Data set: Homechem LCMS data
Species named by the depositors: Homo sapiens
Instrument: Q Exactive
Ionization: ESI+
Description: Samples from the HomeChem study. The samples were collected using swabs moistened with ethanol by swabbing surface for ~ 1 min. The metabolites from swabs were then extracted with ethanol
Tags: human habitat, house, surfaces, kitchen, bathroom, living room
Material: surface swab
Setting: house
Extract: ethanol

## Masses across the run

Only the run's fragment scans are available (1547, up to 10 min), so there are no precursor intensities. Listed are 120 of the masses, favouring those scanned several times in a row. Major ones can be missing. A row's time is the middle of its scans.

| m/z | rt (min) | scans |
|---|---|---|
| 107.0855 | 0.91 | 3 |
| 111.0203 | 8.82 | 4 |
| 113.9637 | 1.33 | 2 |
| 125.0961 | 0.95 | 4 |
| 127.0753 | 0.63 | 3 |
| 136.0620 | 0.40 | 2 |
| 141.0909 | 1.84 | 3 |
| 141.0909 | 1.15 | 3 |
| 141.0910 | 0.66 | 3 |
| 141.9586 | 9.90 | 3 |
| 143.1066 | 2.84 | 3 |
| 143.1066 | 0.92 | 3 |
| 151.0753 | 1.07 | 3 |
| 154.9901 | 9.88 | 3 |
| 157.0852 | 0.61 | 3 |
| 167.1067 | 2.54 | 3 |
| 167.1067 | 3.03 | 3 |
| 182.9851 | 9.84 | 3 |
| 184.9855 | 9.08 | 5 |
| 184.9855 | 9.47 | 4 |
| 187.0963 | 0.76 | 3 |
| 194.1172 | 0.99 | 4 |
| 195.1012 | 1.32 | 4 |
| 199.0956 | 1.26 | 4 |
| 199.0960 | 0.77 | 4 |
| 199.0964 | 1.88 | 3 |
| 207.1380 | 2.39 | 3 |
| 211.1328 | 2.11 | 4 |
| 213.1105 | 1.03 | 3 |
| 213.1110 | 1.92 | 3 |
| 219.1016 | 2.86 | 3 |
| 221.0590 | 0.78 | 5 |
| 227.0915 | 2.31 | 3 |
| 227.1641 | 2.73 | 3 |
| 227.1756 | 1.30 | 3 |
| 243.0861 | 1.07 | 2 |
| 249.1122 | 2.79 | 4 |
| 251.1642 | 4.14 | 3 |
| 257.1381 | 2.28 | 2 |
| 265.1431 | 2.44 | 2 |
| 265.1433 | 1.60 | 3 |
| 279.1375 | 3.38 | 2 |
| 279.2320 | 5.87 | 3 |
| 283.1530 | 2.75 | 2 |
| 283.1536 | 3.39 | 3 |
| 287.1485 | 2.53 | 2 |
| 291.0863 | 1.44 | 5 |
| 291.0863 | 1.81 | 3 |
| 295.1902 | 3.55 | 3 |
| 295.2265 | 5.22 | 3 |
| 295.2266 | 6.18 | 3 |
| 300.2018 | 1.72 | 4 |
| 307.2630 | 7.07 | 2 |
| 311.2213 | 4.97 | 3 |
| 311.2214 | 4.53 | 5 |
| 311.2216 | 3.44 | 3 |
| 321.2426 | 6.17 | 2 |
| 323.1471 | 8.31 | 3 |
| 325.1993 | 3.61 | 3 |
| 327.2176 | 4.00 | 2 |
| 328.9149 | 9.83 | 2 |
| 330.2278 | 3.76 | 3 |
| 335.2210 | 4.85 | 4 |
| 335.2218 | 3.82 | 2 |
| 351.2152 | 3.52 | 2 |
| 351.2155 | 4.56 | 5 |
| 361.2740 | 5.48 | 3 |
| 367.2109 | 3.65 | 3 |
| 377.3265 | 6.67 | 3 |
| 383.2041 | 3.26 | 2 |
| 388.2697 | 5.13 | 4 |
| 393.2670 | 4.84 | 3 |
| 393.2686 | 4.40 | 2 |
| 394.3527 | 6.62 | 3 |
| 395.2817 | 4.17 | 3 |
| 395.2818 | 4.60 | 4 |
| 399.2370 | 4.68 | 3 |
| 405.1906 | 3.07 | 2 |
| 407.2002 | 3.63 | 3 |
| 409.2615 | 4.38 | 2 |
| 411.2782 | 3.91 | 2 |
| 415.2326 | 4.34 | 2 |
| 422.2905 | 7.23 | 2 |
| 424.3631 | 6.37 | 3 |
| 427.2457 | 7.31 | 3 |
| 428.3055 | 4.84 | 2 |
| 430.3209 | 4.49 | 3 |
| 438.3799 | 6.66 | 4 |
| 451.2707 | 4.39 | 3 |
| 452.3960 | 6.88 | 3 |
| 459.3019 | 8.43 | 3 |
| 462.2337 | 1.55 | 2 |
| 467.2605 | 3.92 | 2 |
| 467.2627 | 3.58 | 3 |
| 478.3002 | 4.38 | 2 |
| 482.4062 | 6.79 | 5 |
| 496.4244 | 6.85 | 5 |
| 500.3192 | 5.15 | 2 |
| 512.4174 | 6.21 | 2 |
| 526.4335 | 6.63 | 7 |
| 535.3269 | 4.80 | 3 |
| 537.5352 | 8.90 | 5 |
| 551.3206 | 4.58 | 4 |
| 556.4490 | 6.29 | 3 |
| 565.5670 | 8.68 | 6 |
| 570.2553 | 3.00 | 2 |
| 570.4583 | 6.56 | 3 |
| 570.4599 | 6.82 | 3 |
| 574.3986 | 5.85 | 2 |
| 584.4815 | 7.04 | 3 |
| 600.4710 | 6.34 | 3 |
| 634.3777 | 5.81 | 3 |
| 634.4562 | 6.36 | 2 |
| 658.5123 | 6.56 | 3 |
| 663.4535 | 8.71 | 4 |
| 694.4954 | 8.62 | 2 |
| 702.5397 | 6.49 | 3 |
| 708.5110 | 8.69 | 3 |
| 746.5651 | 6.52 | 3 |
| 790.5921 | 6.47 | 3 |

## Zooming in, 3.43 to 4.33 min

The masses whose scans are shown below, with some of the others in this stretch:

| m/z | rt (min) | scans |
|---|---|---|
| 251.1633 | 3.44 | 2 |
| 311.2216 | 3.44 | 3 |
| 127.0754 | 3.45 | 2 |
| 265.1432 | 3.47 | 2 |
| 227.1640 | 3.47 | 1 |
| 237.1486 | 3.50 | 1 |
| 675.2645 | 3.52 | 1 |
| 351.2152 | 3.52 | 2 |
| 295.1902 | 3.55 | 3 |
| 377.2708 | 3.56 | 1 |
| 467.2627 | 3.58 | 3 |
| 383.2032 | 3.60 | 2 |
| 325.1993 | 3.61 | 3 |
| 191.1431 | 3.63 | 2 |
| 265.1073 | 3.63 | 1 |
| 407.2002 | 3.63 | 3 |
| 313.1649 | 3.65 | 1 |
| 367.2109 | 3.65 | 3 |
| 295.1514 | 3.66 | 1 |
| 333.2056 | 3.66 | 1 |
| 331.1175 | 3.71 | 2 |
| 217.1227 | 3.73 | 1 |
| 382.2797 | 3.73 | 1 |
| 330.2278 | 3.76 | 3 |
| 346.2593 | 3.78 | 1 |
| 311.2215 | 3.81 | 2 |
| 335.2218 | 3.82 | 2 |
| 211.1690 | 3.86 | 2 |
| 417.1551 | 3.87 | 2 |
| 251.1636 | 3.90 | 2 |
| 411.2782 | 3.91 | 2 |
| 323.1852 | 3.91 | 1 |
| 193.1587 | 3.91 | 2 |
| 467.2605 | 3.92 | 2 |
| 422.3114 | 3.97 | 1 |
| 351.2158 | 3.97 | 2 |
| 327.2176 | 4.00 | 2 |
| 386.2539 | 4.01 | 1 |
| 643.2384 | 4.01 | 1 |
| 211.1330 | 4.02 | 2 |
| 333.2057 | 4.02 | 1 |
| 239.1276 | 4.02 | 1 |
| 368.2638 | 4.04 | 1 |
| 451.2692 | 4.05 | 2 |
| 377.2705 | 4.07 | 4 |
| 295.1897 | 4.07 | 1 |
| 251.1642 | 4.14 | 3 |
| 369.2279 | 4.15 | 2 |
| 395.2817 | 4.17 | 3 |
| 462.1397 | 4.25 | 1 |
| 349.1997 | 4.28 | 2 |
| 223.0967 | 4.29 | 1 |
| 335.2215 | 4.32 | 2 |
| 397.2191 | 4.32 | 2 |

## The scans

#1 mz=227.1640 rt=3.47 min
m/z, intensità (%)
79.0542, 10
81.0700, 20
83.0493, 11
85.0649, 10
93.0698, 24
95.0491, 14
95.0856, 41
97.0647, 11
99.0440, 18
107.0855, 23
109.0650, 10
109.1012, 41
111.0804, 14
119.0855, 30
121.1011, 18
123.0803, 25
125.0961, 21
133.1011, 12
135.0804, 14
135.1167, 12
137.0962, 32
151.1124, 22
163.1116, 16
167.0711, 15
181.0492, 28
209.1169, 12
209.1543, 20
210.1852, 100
Ion C13H23O3+, likely [M+H]+ of C13H22O3; structure open.
Peak assignments:
- m/z 209.1543 C13H21O2+ loss of H2O
- m/z 163.1116 C11H15O+
- m/z 151.1124 C10H15O+ loss of C3H8O2
- m/z 137.0962 C9H13O+ loss of C4H10O2
- m/z 135.1167 C10H15+ loss of C3H8O3
- m/z 133.1011 C10H13+
- m/z 119.0855 C9H11+
- m/z 111.0804 C7H11O+ loss of C6H12O2
- m/z 109.1012 C8H13+ loss of C5H10O3
- m/z 109.0650 C7H9O+ loss of C6H14O2
- m/z 107.0855 C8H11+ loss of C5H12O3
- m/z 99.0440 C5H7O2+ loss of C8H16O
- m/z 97.0647 C6H9O+ loss of C7H14O2
- m/z 95.0856 C7H11+ loss of C6H12O3
- m/z 95.0491 C6H7O+ loss of C7H16O2
- m/z 93.0698 C7H9+ loss of C6H14O3
- m/z 85.0649 C5H9O+ loss of C8H14O2
- m/z 83.0493 C5H7O+ loss of C8H16O2
- m/z 81.0700 C6H9+ loss of C7H14O3
- m/z 79.0542 C6H7+ loss of C7H16O3

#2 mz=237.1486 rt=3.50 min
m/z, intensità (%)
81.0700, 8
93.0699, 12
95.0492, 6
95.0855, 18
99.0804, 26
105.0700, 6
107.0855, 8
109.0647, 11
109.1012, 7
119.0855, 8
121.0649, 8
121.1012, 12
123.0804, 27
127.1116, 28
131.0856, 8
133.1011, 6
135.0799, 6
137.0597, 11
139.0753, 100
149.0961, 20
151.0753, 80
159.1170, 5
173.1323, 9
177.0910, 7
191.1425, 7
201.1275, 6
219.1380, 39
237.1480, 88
Composition C14H21O3+; not identified further.
Peak assignments:
- m/z 237.1480 C14H21O3+ precursor
- m/z 219.1380 C14H19O2+ loss of H2O
- m/z 201.1275 C14H17O+ loss of 2 H2O
- m/z 191.1425 C13H19O+ loss of CH2O2
- m/z 177.0910 C11H13O2+ loss of C3H8O
- m/z 173.1323 C13H17+ loss of CH2O2 + H2O
- m/z 159.1170 C12H15+ loss of C2H6O3
- m/z 151.0753 C9H11O2+ loss of C5H10O
- m/z 149.0961 C10H13O+ loss of C4H8O2
- m/z 139.0753 C8H11O2+ loss of C6H10O
- m/z 137.0597 C8H9O2+ loss of C6H12O
- m/z 133.1011 C10H13+ loss of C4H8O3
- m/z 131.0856 C10H11+ loss of C4H10O3
- m/z 127.1116 C8H15O+ loss of C6H6O2
- m/z 121.0649 C8H9O+ loss of C6H12O2
- m/z 119.0855 C9H11+ loss of C5H10O3
- m/z 109.1012 C8H13+ loss of C6H8O3
- m/z 109.0647 C7H9O+ loss of C7H12O2
- m/z 107.0855 C8H11+ loss of C6H10O3
- m/z 105.0700 C8H9+ loss of C6H12O3
- m/z 99.0804 C6H11O+ loss of C8H10O2
- m/z 95.0855 C7H11+ loss of C7H10O3
- m/z 95.0492 C6H7O+ loss of C8H14O2
- m/z 93.0699 C7H9+ loss of C7H12O3
- m/z 81.0700 C6H9+ loss of C8H12O3

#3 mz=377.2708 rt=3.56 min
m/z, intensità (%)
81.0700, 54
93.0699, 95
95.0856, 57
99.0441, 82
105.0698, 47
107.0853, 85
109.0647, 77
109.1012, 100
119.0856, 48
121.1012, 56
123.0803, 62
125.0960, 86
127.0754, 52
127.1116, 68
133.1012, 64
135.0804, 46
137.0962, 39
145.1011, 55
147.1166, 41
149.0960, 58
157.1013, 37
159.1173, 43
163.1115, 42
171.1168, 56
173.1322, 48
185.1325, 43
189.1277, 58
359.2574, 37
Formula candidates: C20H41O4S+, score 0.83. Top candidate: [M+H]+ of C20H40O4S. If C20H41O4S+: fragments: 189.1277 C13H17O+, 185.1325 C14H17+, 173.1322 C13H17+, 171.1168 C13H15+, 163.1115 C11H15O+, 159.1173 C12H15+, 157.1013 C12H13+, 149.0960 C10H13O+, 147.1166 C11H15+, 145.1011 C11H13+, 137.0962 C9H13O+, 133.1012 C10H13+, 127.1116 C8H15O+, 127.0754 C7H11O2+, 119.0856 C9H11+, 109.1012 C8H13+, 109.0647 C7H9O+, 107.0853 C8H11+, 105.0698 C8H9+, 99.0441 C5H7O2+, 95.0856 C7H11+, 93.0699 C7H9+, 81.0700 C6H9+.

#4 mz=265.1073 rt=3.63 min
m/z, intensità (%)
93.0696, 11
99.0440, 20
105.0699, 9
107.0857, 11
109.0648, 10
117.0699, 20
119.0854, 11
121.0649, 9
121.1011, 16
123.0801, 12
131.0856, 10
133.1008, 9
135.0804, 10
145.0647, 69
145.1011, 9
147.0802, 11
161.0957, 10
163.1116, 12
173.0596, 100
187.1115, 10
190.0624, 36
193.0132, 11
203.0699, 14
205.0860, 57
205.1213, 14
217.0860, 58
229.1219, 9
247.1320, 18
Composition C14H17O5+; not identified further.
Ranked candidates:
- 0.49 COc1cc(C2OCC3C(O)OCC23)cc(OC)c1O as [M+H-H2O]+
- 0.06 COC(=O)C=CC=Cc1cc(OC)c(O)c(OC)c1 as [M+H]+
- 0.45 none of these
Peak assignments:
- m/z 217.0860 C13H13O3+ loss of CH4O2
- m/z 205.0860 C12H13O3+ loss of C2H4O2
- m/z 203.0699 C12H11O3+ loss of C2H6O2
- m/z 193.0132 C9H5O5+ loss of C5H12
- m/z 190.0624 C11H10O3+•
- m/z 187.1115 C13H15O+ loss of CH2O4
- m/z 173.0596 C11H9O2+ loss of C3H8O3
- m/z 163.1116 C11H15O+ loss of C3H2O4
- m/z 161.0957 C11H13O+ loss of C3H4O4
- m/z 147.0802 C10H11O+ loss of C4H6O4
- m/z 145.1011 C11H13+ loss of C3H4O5
- m/z 145.0647 C10H9O+ loss of C4H8O4
- m/z 133.1008 C10H13+ loss of C4H4O5
- m/z 131.0856 C10H11+ loss of C4H6O5
- m/z 121.0649 C8H9O+ loss of C6H8O4
- m/z 119.0854 C9H11+ loss of C5H6O5
- m/z 117.0699 C9H9+ loss of C5H8O5
- m/z 109.0648 C7H9O+ loss of C7H8O4
- m/z 107.0857 C8H11+ loss of C6H6O5
- m/z 105.0699 C8H9+ loss of C6H8O5
- m/z 99.0440 C5H7O2+ loss of C9H10O3
- m/z 93.0696 C7H9+ loss of C7H8O5

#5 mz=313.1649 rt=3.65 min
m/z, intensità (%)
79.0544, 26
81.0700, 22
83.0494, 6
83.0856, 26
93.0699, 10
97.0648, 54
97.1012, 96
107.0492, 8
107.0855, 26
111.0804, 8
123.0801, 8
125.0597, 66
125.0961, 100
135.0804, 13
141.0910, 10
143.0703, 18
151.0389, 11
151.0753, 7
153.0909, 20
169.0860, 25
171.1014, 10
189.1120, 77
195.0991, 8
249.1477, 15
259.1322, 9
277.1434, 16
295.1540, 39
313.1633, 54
Composition C16H25O6+; not identified further.
Peak assignments:
- m/z 313.1633 C16H25O6+ precursor
- m/z 295.1540 C16H23O5+ loss of H2O
- m/z 277.1434 C16H21O4+ loss of 2 H2O
- m/z 259.1322 C16H19O3+ loss of 3 H2O
- m/z 249.1477 C15H21O3+ loss of CH2O2 + H2O
- m/z 189.1120 C9H17O4+ loss of C7H8O2
- m/z 171.1014 C9H15O3+ loss of C7H10O3
- m/z 169.0860 C9H13O3+ loss of C7H12O3
- m/z 153.0909 C9H13O2+ loss of C7H12O4
- m/z 151.0753 C9H11O2+ loss of C7H14O4
- m/z 151.0389 C8H7O3+ loss of C8H18O3
- m/z 143.0703 C7H11O3+ loss of C9H14O3
- m/z 141.0910 C8H13O2+ loss of C8H12O4
- m/z 125.0597 C7H9O2+ loss of C9H16O4
- m/z 111.0804 C7H11O+
- m/z 107.0855 C8H11+
- m/z 107.0492 C7H7O+
- m/z 97.1012 C7H13+
- m/z 97.0648 C6H9O+
- m/z 93.0699 C7H9+
- m/z 83.0856 C6H11+
- m/z 83.0494 C5H7O+
- m/z 81.0700 C6H9+
- m/z 79.0544 C6H7+

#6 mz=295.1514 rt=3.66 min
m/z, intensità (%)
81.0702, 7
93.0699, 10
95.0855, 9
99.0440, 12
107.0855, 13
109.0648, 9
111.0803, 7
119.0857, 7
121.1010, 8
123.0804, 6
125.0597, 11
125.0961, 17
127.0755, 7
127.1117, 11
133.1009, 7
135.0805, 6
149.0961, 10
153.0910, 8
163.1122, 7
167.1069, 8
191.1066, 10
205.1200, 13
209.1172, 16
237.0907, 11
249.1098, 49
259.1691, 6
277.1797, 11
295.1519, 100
Composition C14H24NaO5+; not identified further. Another ion of the same compound would help confirm this.
Peak assignments:
- m/z 295.1519 C14H24NaO5+ precursor
- m/z 249.1098 C12H18NaO4+ loss of C2H6O
- m/z 209.1172 C12H17O3+
- m/z 205.1200 C11H18NaO2+ loss of C3H6O3
- m/z 191.1066 C12H15O2+
- m/z 167.1069 C10H15O2+ loss of C4H9NaO3
- m/z 163.1122 C11H15O+
- m/z 153.0910 C9H13O2+ loss of C5H11NaO3
- m/z 149.0961 C10H13O+
- m/z 133.1009 C10H13+
- m/z 127.1117 C8H15O+ loss of C6H9NaO4
- m/z 127.0755 C7H11O2+ loss of C7H13NaO3
- m/z 125.0597 C7H9O2+ loss of C7H15NaO3
- m/z 119.0857 C9H11+
- m/z 111.0803 C7H11O+ loss of C7H13NaO4
- m/z 109.0648 C7H9O+ loss of C7H15NaO4
- m/z 107.0855 C8H11+ loss of C6H13NaO5
- m/z 99.0440 C5H7O2+ loss of C9H17NaO3
- m/z 95.0855 C7H11+
- m/z 93.0699 C7H9+
- m/z 81.0702 C6H9+

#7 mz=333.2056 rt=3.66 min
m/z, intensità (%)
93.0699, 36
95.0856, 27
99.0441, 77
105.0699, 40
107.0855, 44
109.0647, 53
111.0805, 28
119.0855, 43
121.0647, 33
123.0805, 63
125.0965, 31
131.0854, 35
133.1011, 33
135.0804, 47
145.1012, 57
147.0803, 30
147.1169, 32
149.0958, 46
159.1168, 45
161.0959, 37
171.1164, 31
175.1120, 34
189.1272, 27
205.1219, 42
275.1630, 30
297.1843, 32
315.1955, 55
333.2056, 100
Composition C20H29O4+; not identified further.
Peak assignments:
- m/z 333.2056 C20H29O4+ precursor
- m/z 315.1955 C20H27O3+ loss of H2O
- m/z 297.1843 C20H25O2+ loss of 2 H2O
- m/z 275.1630 C17H23O3+ loss of C3H6O
- m/z 205.1219 C13H17O2+ loss of C7H12O2
- m/z 189.1272 C13H17O+ loss of C7H12O3
- m/z 175.1120 C12H15O+ loss of C8H14O3
- m/z 171.1164 C13H15+ loss of C7H14O4
- m/z 161.0959 C11H13O+ loss of C9H16O3
- m/z 159.1168 C12H15+ loss of C8H14O4
- m/z 149.0958 C10H13O+ loss of C10H16O3
- m/z 147.1169 C11H15+ loss of C9H14O4
- m/z 147.0803 C10H11O+ loss of C10H18O3
- m/z 145.1012 C11H13+ loss of C9H16O4
- m/z 133.1011 C10H13+
- m/z 131.0854 C10H11+
- m/z 121.0647 C8H9O+
- m/z 119.0855 C9H11+
- m/z 111.0805 C7H11O+
- m/z 109.0647 C7H9O+
- m/z 107.0855 C8H11+
- m/z 105.0699 C8H9+
- m/z 99.0441 C5H7O2+
- m/z 95.0856 C7H11+
- m/z 93.0699 C7H9+

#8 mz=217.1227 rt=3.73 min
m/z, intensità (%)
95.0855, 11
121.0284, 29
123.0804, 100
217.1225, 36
Composition C14H17O2+; not identified further.
Peak assignments:
- m/z 217.1225 C14H17O2+ precursor
- m/z 121.0284 C7H5O2+ loss of C7H12
- m/z 95.0855 C7H11+ loss of C7H6O2

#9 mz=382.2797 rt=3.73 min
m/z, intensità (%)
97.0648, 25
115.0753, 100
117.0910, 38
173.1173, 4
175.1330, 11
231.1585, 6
Ion C18H40NO7+, likely [M+NH4]+ of C18H36O7; structure open.
Ranked candidates for C18H36O7 [M+NH4]+:
- 0.07 CC(O)COC(C)COC(C)COC(C)COC(C)COCC1CO1 (in silico)
- 0.04 CC(O)COC(C)COCC(C)OCC(C)OCC1COC(C)(C)O1
- 0.03 CC(=O)COCC(C)OCC(C)OCC(C)OCC(C)OCC(C)O (in silico)
- 0.86 none of these
Peak assignments:
- m/z 175.1330 C9H19O3+
- m/z 173.1173 C9H17O3+
- m/z 117.0910 C6H13O2+
- m/z 115.0753 C6H11O2+
- m/z 97.0648 C6H9O+

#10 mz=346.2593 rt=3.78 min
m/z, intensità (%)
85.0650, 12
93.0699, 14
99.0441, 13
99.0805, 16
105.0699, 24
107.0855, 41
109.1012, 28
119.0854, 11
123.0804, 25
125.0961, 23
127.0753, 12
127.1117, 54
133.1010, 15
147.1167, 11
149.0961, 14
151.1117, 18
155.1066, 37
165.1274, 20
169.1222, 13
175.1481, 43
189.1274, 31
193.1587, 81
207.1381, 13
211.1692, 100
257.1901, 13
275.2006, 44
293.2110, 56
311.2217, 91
Ion C18H36NO5+, likely [M+NH4]+ of C18H32O5; structure open.
Peak assignments:
- m/z 311.2217 C18H31O4+ loss of H2O + NH3
- m/z 293.2110 C18H29O3+ loss of 2 H2O + NH3
- m/z 275.2006 C18H27O2+
- m/z 257.1901 C18H25O+
- m/z 211.1692 C13H23O2+ loss of C5H13NO3
- m/z 189.1274 C13H17O+
- m/z 175.1481 C13H19+
- m/z 169.1222 C10H17O2+ loss of C8H19NO3
- m/z 165.1274 C11H17O+
- m/z 155.1066 C9H15O2+ loss of C9H21NO3
- m/z 151.1117 C10H15O+
- m/z 149.0961 C10H13O+
- m/z 147.1167 C11H15+
- m/z 133.1010 C10H13+
- m/z 127.1117 C8H15O+
- m/z 127.0753 C7H11O2+
- m/z 119.0854 C9H11+
- m/z 109.1012 C8H13+
- m/z 107.0855 C8H11+
- m/z 105.0699 C8H9+
- m/z 99.0805 C6H11O+
- m/z 99.0441 C5H7O2+
- m/z 93.0699 C7H9+
- m/z 85.0650 C5H9O+

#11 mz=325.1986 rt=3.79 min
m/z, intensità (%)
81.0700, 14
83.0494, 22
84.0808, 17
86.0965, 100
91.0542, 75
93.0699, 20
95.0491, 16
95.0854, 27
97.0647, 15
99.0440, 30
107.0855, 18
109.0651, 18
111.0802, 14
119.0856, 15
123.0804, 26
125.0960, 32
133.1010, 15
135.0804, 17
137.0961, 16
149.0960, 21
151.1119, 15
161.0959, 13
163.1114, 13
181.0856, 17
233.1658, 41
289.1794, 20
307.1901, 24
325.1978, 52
By mass alone: 133.1010 C10H13+, 119.0856 C9H11+, 111.0802 C7H11O+, 109.0651 C7H9O+, 107.0855 C8H11+, 99.0440 C5H7O2+, 97.0647 C6H9O+, 95.0854 C7H11+, 95.0491 C6H7O+, 93.0699 C7H9+, 91.0542 C7H7+, 86.0965 C5H12N+, 84.0808 C5H10N+, 83.0494 C5H7O+, 81.0700 C6H9+. Possible markers: 91.0542 (benzyl or tropylium), 86.0965 (leucine or isoleucine immonium), 84.0808 (lysine or pipecolate immonium).

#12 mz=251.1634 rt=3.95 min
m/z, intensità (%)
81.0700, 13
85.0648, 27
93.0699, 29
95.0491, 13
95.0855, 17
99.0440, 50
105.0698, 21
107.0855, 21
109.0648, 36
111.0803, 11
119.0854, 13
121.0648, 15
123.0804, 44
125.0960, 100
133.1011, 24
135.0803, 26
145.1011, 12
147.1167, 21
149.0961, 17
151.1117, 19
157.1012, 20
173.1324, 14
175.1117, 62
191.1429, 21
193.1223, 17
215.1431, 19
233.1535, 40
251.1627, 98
Level 3: related to the [M+H-2H2O]+ ion of Dihydroartemisinin, CC1CCC2C(C)C(O)OC3OC4(C)CCC1C32OO4, with +H2 (+2.0157 Da). (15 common, 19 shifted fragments) Ion formula C15H23O3+. The link is tentative.
Peak assignments:
- m/z 251.1627 C15H23O3+ precursor
- m/z 233.1535 C15H21O2+ loss of H2O
- m/z 215.1431 C15H19O+ loss of 2 H2O
- m/z 193.1223 C12H17O2+ loss of C3H6O
- m/z 191.1429 C13H19O+ loss of C2H4O2
- m/z 175.1117 C12H15O+ loss of C3H8O2
- m/z 173.1324 C13H17+ loss of C2H6O3
- m/z 157.1012 C12H13+
- m/z 151.1117 C10H15O+ loss of C5H8O2
- m/z 149.0961 C10H13O+ loss of C5H10O2
- m/z 147.1167 C11H15+ loss of C4H8O3
- m/z 145.1011 C11H13+ loss of C4H10O3
- m/z 133.1011 C10H13+ loss of C5H10O3
- m/z 121.0648 C8H9O+ loss of C7H14O2
- m/z 119.0854 C9H11+ loss of C6H12O3
- m/z 111.0803 C7H11O+ loss of C8H12O2
- m/z 109.0648 C7H9O+ loss of C8H14O2
- m/z 107.0855 C8H11+ loss of C7H12O3
- m/z 105.0698 C8H9+ loss of C7H14O3
- m/z 95.0855 C7H11+ loss of C8H12O3
- m/z 95.0491 C6H7O+ loss of C9H16O2
- m/z 93.0699 C7H9+ loss of C8H14O3
- m/z 85.0648 C5H9O+ loss of C10H14O2
- m/z 81.0700 C6H9+ loss of C9H14O3

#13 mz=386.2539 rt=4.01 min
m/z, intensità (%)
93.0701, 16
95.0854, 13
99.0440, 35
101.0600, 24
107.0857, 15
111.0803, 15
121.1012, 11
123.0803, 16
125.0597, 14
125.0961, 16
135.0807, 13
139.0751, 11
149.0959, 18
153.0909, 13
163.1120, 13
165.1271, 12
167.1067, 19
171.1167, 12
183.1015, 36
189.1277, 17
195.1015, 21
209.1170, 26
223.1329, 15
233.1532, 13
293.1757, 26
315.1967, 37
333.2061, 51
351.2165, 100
Ion C20H36NO6+, likely [M+NH4]+ of C20H32O6; structure open.
Peak assignments:
- m/z 351.2165 C20H31O5+ loss of H2O + NH3
- m/z 333.2061 C20H29O4+ loss of 2 H2O + NH3
- m/z 315.1967 C20H27O3+
- m/z 293.1757 C17H25O4+
- m/z 223.1329 C13H19O3+ loss of C7H17NO3
- m/z 209.1170 C12H17O3+ loss of C8H19NO3
- m/z 195.1015 C11H15O3+ loss of C9H21NO3
- m/z 189.1277 C13H17O+
- m/z 183.1015 C10H15O3+
- m/z 171.1167 C13H15+
- m/z 167.1067 C10H15O2+
- m/z 165.1271 C11H17O+
- m/z 163.1120 C11H15O+
- m/z 153.0909 C9H13O2+
- m/z 149.0959 C10H13O+
- m/z 139.0751 C8H11O2+
- m/z 125.0597 C7H9O2+
- m/z 111.0803 C7H11O+
- m/z 107.0857 C8H11+
- m/z 101.0600 C5H9O2+
- m/z 99.0440 C5H7O2+
- m/z 95.0854 C7H11+
- m/z 93.0701 C7H9+

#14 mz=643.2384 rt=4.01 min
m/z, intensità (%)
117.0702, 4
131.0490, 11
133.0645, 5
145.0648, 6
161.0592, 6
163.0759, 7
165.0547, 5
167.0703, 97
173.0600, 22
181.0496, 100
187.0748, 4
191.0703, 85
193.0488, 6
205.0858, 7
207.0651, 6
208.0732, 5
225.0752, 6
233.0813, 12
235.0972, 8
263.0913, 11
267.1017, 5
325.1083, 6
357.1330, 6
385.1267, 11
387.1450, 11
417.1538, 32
Ion C33H39O13+, likely [M+H]+ of C33H38O13; structure open. Likely class: Furanoid lignans.
Peak assignments:
- m/z 417.1538 C22H25O8+
- m/z 387.1450 C21H23O7+
- m/z 385.1267 C21H21O7+
- m/z 357.1330 C20H21O6+
- m/z 325.1083 C19H17O5+
- m/z 267.1017 C17H15O3+
- m/z 263.0913 C14H15O5+
- m/z 235.0972 C13H15O4+
- m/z 233.0813 C13H13O4+
- m/z 225.0752 C11H13O5+
- m/z 207.0651 C11H11O4+
- m/z 205.0858 C12H13O3+
- m/z 193.0488 C10H9O4+
- m/z 191.0703 C11H11O3+
- m/z 187.0748 C12H11O2+
- m/z 181.0496 C9H9O4+
- m/z 173.0600 C11H9O2+
- m/z 167.0703 C9H11O3+
- m/z 165.0547 C9H9O3+
- m/z 163.0759 C10H11O2+
- m/z 161.0592 C10H9O2+
- m/z 145.0648 C10H9O+
- m/z 133.0645 C9H9O+
- m/z 131.0490 C9H7O+
- m/z 117.0702 C9H9+

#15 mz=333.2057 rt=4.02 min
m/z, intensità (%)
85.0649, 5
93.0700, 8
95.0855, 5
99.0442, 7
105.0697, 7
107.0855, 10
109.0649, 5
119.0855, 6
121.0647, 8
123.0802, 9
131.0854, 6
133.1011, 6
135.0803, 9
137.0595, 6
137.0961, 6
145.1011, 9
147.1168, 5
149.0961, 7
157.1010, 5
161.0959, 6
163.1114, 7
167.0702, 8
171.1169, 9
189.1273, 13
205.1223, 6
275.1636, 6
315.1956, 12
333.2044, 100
Elutes with scan 13, and together they fit one molecule, C20H32O6, as [M+NH4]+ there and [M+H-2H2O]+ here. So this ion is probably C20H29O4+.
Peak assignments:
- m/z 333.2044 C20H29O4+ precursor
- m/z 315.1956 C20H27O3+ loss of H2O
- m/z 275.1636 C17H23O3+ loss of C3H6O
- m/z 205.1223 C13H17O2+ loss of C7H12O2
- m/z 189.1273 C13H17O+ loss of C7H12O3
- m/z 171.1169 C13H15+ loss of C7H14O4
- m/z 167.0702 C9H11O3+ loss of C11H18O
- m/z 163.1114 C11H15O+ loss of C9H14O3
- m/z 161.0959 C11H13O+ loss of C9H16O3
- m/z 157.1010 C12H13+ loss of C8H16O4
- m/z 149.0961 C10H13O+ loss of C10H16O3
- m/z 147.1168 C11H15+ loss of C9H14O4
- m/z 145.1011 C11H13+ loss of C9H16O4
- m/z 137.0961 C9H13O+ loss of C11H16O3
- m/z 137.0595 C8H9O2+ loss of C12H20O2
- m/z 133.1011 C10H13+
- m/z 131.0854 C10H11+
- m/z 121.0647 C8H9O+
- m/z 119.0855 C9H11+
- m/z 109.0649 C7H9O+
- m/z 107.0855 C8H11+
- m/z 105.0697 C8H9+
- m/z 99.0442 C5H7O2+
- m/z 95.0855 C7H11+
- m/z 93.0700 C7H9+
- m/z 85.0649 C5H9O+

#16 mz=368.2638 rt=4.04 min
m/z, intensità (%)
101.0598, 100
Ion C17H38NO7+, likely [M+NH4]+ of C17H34O7; structure open. This scan alone may not settle the call.
Ranked candidates for C17H34O7 [M+NH4]+:
- 0.06 CC(=O)OCC(C)OCC(C)OCC(C)OCC(C)OCC(C)O (in silico)
- 0.04 CC(=O)OCCCOCCCOCCCOCCCOCCCO (in silico)
- 0.03 CC(=O)OC(C)COC(C)COC(C)COC(C)COC(C)CO (in silico)
- 0.87 none of these
Peak assignments:
- m/z 101.0598 C5H9O2+

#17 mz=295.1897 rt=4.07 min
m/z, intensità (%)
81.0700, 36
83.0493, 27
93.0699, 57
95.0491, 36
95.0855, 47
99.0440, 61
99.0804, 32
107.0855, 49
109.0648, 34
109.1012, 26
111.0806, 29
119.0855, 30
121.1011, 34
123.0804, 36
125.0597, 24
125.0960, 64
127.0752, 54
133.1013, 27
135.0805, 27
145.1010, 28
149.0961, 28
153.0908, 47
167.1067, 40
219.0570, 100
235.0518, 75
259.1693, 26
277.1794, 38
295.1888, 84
Ion C17H27O4+, likely [M+H]+ of C17H26O4; structure open.
Peak assignments:
- m/z 295.1888 C17H27O4+ precursor
- m/z 277.1794 C17H25O3+ loss of H2O
- m/z 259.1693 C17H23O2+ loss of 2 H2O
- m/z 167.1067 C10H15O2+ loss of C7H12O2
- m/z 153.0908 C9H13O2+ loss of C8H14O2
- m/z 149.0961 C10H13O+ loss of C7H14O3
- m/z 145.1010 C11H13+ loss of C6H14O4
- m/z 133.1013 C10H13+ loss of C7H14O4
- m/z 127.0752 C7H11O2+ loss of C10H16O2
- m/z 125.0597 C7H9O2+ loss of C10H18O2
- m/z 119.0855 C9H11+ loss of C8H16O4
- m/z 111.0806 C7H11O+ loss of C10H16O3
- m/z 109.1012 C8H13+ loss of C9H14O4
- m/z 109.0648 C7H9O+ loss of C10H18O3
- m/z 107.0855 C8H11+ loss of C9H16O4
- m/z 99.0804 C6H11O+ loss of C11H16O3
- m/z 99.0440 C5H7O2+ loss of C12H20O2
- m/z 95.0855 C7H11+
- m/z 95.0491 C6H7O+
- m/z 93.0699 C7H9+
- m/z 83.0493 C5H7O+
- m/z 81.0700 C6H9+

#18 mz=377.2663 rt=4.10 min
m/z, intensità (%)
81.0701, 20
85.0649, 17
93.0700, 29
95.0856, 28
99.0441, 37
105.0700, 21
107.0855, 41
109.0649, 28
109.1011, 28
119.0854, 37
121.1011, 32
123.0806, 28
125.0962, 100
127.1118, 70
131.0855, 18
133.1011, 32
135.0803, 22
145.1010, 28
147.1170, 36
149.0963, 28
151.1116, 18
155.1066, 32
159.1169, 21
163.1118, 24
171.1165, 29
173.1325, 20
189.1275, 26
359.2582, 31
Formula candidates: C21H38NaO4+, score 0.22; C18H37N2O6+, score 0.09. By mass alone: 173.1325 C13H17+, 171.1165 C13H15+, 163.1118 C11H15O+, 159.1169 C12H15+, 155.1066 C9H15O2+, 151.1116 C10H15O+, 149.0963 C10H13O+, 147.1170 C11H15+, 145.1010 C11H13+, 133.1011 C10H13+, 131.0855 C10H11+, 127.1118 C8H15O+, 119.0854 C9H11+, 109.1011 C8H13+, 109.0649 C7H9O+, 107.0855 C8H11+, 105.0700 C8H9+, 99.0441 C5H7O2+, 95.0856 C7H11+, 93.0700 C7H9+, 85.0649 C5H9O+, 81.0701 C6H9+.

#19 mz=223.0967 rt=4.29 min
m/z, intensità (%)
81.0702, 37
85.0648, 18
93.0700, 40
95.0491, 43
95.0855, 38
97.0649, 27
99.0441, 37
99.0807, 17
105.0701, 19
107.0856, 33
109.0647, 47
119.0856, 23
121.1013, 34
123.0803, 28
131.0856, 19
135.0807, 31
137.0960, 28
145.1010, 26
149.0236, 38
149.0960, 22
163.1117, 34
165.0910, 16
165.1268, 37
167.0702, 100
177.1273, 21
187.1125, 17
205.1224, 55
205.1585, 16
Ion C12H15O4+, likely [M+H]+ of C12H14O4; structure open.
Peak assignments:
- m/z 167.0702 C9H11O3+ loss of C3H4O
- m/z 165.0910 C10H13O2+ loss of C2H2O2
- m/z 149.0960 C10H13O+ loss of C2H2O3
- m/z 149.0236 C8H5O3+ loss of C4H10O
- m/z 145.1010 C11H13+ loss of CH2O4
- m/z 137.0960 C9H13O+ loss of C3H2O3
- m/z 131.0856 C10H11+ loss of C2H4O4
- m/z 119.0856 C9H11+ loss of C3H4O4
- m/z 109.0647 C7H9O+ loss of C5H6O3
- m/z 107.0856 C8H11+ loss of C4H4O4
- m/z 105.0701 C8H9+ loss of C4H6O4
- m/z 99.0807 C6H11O+ loss of C6H4O3
- m/z 99.0441 C5H7O2+ loss of C7H8O2
- m/z 97.0649 C6H9O+ loss of C6H6O3
- m/z 95.0855 C7H11+ loss of C5H4O4
- m/z 95.0491 C6H7O+ loss of C6H8O3
- m/z 93.0700 C7H9+ loss of C5H6O4
- m/z 85.0648 C5H9O+ loss of C7H6O3
- m/z 81.0702 C6H9+ loss of C6H6O4

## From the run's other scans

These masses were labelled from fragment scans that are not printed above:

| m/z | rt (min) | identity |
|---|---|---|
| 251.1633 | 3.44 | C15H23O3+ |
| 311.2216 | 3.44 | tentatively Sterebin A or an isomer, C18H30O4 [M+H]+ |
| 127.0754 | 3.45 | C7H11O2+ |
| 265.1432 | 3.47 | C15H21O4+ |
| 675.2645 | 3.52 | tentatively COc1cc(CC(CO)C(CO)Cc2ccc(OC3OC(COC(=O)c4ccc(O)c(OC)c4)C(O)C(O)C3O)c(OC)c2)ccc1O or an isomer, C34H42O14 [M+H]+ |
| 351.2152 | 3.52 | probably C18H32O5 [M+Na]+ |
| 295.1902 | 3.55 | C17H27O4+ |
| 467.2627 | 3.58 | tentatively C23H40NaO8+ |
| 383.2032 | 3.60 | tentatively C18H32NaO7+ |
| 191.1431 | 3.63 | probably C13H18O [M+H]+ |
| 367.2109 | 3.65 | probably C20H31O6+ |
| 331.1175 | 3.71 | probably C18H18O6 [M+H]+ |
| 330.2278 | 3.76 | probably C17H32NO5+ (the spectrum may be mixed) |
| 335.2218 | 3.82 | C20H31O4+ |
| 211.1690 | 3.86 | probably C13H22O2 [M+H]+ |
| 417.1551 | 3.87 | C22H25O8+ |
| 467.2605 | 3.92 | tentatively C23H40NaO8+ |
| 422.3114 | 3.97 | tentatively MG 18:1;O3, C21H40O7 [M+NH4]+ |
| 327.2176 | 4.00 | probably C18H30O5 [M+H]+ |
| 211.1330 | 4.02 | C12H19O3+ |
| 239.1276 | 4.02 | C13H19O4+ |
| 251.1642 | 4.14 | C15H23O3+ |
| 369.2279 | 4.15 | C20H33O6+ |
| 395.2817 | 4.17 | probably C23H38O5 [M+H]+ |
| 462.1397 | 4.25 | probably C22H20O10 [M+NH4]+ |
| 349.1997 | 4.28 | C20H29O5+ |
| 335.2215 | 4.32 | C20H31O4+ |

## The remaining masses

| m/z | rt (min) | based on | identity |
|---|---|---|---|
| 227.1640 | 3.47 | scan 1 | probably C13H22O3 [M+H]+ |
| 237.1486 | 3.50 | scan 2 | C14H21O3+ |
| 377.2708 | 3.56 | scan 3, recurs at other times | not assigned (perhaps background, or a peak's tail) |
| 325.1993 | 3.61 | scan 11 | not assigned |
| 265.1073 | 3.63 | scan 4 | C14H17O5+ |
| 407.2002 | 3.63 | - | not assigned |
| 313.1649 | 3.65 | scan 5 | C16H25O6+ |
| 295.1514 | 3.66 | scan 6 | probably C14H24NaO5+ |
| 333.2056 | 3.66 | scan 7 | C20H29O4+ |
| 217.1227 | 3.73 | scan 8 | C14H17O2+ |
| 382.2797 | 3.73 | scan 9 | probably C18H36O7 [M+NH4]+ |
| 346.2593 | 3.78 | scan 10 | probably C18H32O5 [M+NH4]+ |
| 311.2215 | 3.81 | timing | probably [M+H-H2O]+ of the molecule that gives 346.2593 (C18H32O5) |
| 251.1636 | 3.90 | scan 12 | C15H23O3+ |
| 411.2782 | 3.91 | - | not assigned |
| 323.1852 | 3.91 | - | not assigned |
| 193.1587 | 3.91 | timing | probably [M+H-H2O]+ of the molecule that gives 211.1690 (C13H22O2) |
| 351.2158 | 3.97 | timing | probably [M+H-H2O]+ of the molecule that gives 386.2539 (C20H32O6) |
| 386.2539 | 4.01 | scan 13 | probably C20H32O6 [M+NH4]+ |
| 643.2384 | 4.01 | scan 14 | probably C33H38O13 [M+H]+ |
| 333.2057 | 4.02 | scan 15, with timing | probably [M+H-2H2O]+ of the molecule that gives 386.2539 (C20H32O6) |
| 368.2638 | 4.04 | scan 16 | probably C17H34O7 [M+NH4]+ |
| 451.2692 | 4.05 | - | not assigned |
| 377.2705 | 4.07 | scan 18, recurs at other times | not assigned (perhaps background, or a peak's tail) |
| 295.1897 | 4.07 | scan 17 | probably C17H26O4 [M+H]+ |
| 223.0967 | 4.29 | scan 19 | probably C12H14O4 [M+H]+ |
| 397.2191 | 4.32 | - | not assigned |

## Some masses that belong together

- At 3.78 min, 2 masses probably come from one molecule, C18H32O5: 346.2593 [M+NH4]+ and 311.2215 [M+H-H2O]+.
- At 3.86 min, 2 masses probably come from one molecule, C13H22O2: 211.1690 [M+H]+ and 193.1587 [M+H-H2O]+.
- At 4.01 min, 3 masses probably come from one molecule, C20H32O6: 386.2539 [M+NH4]+, 351.2158 [M+H-H2O]+ and 333.2057 [M+H-2H2O]+.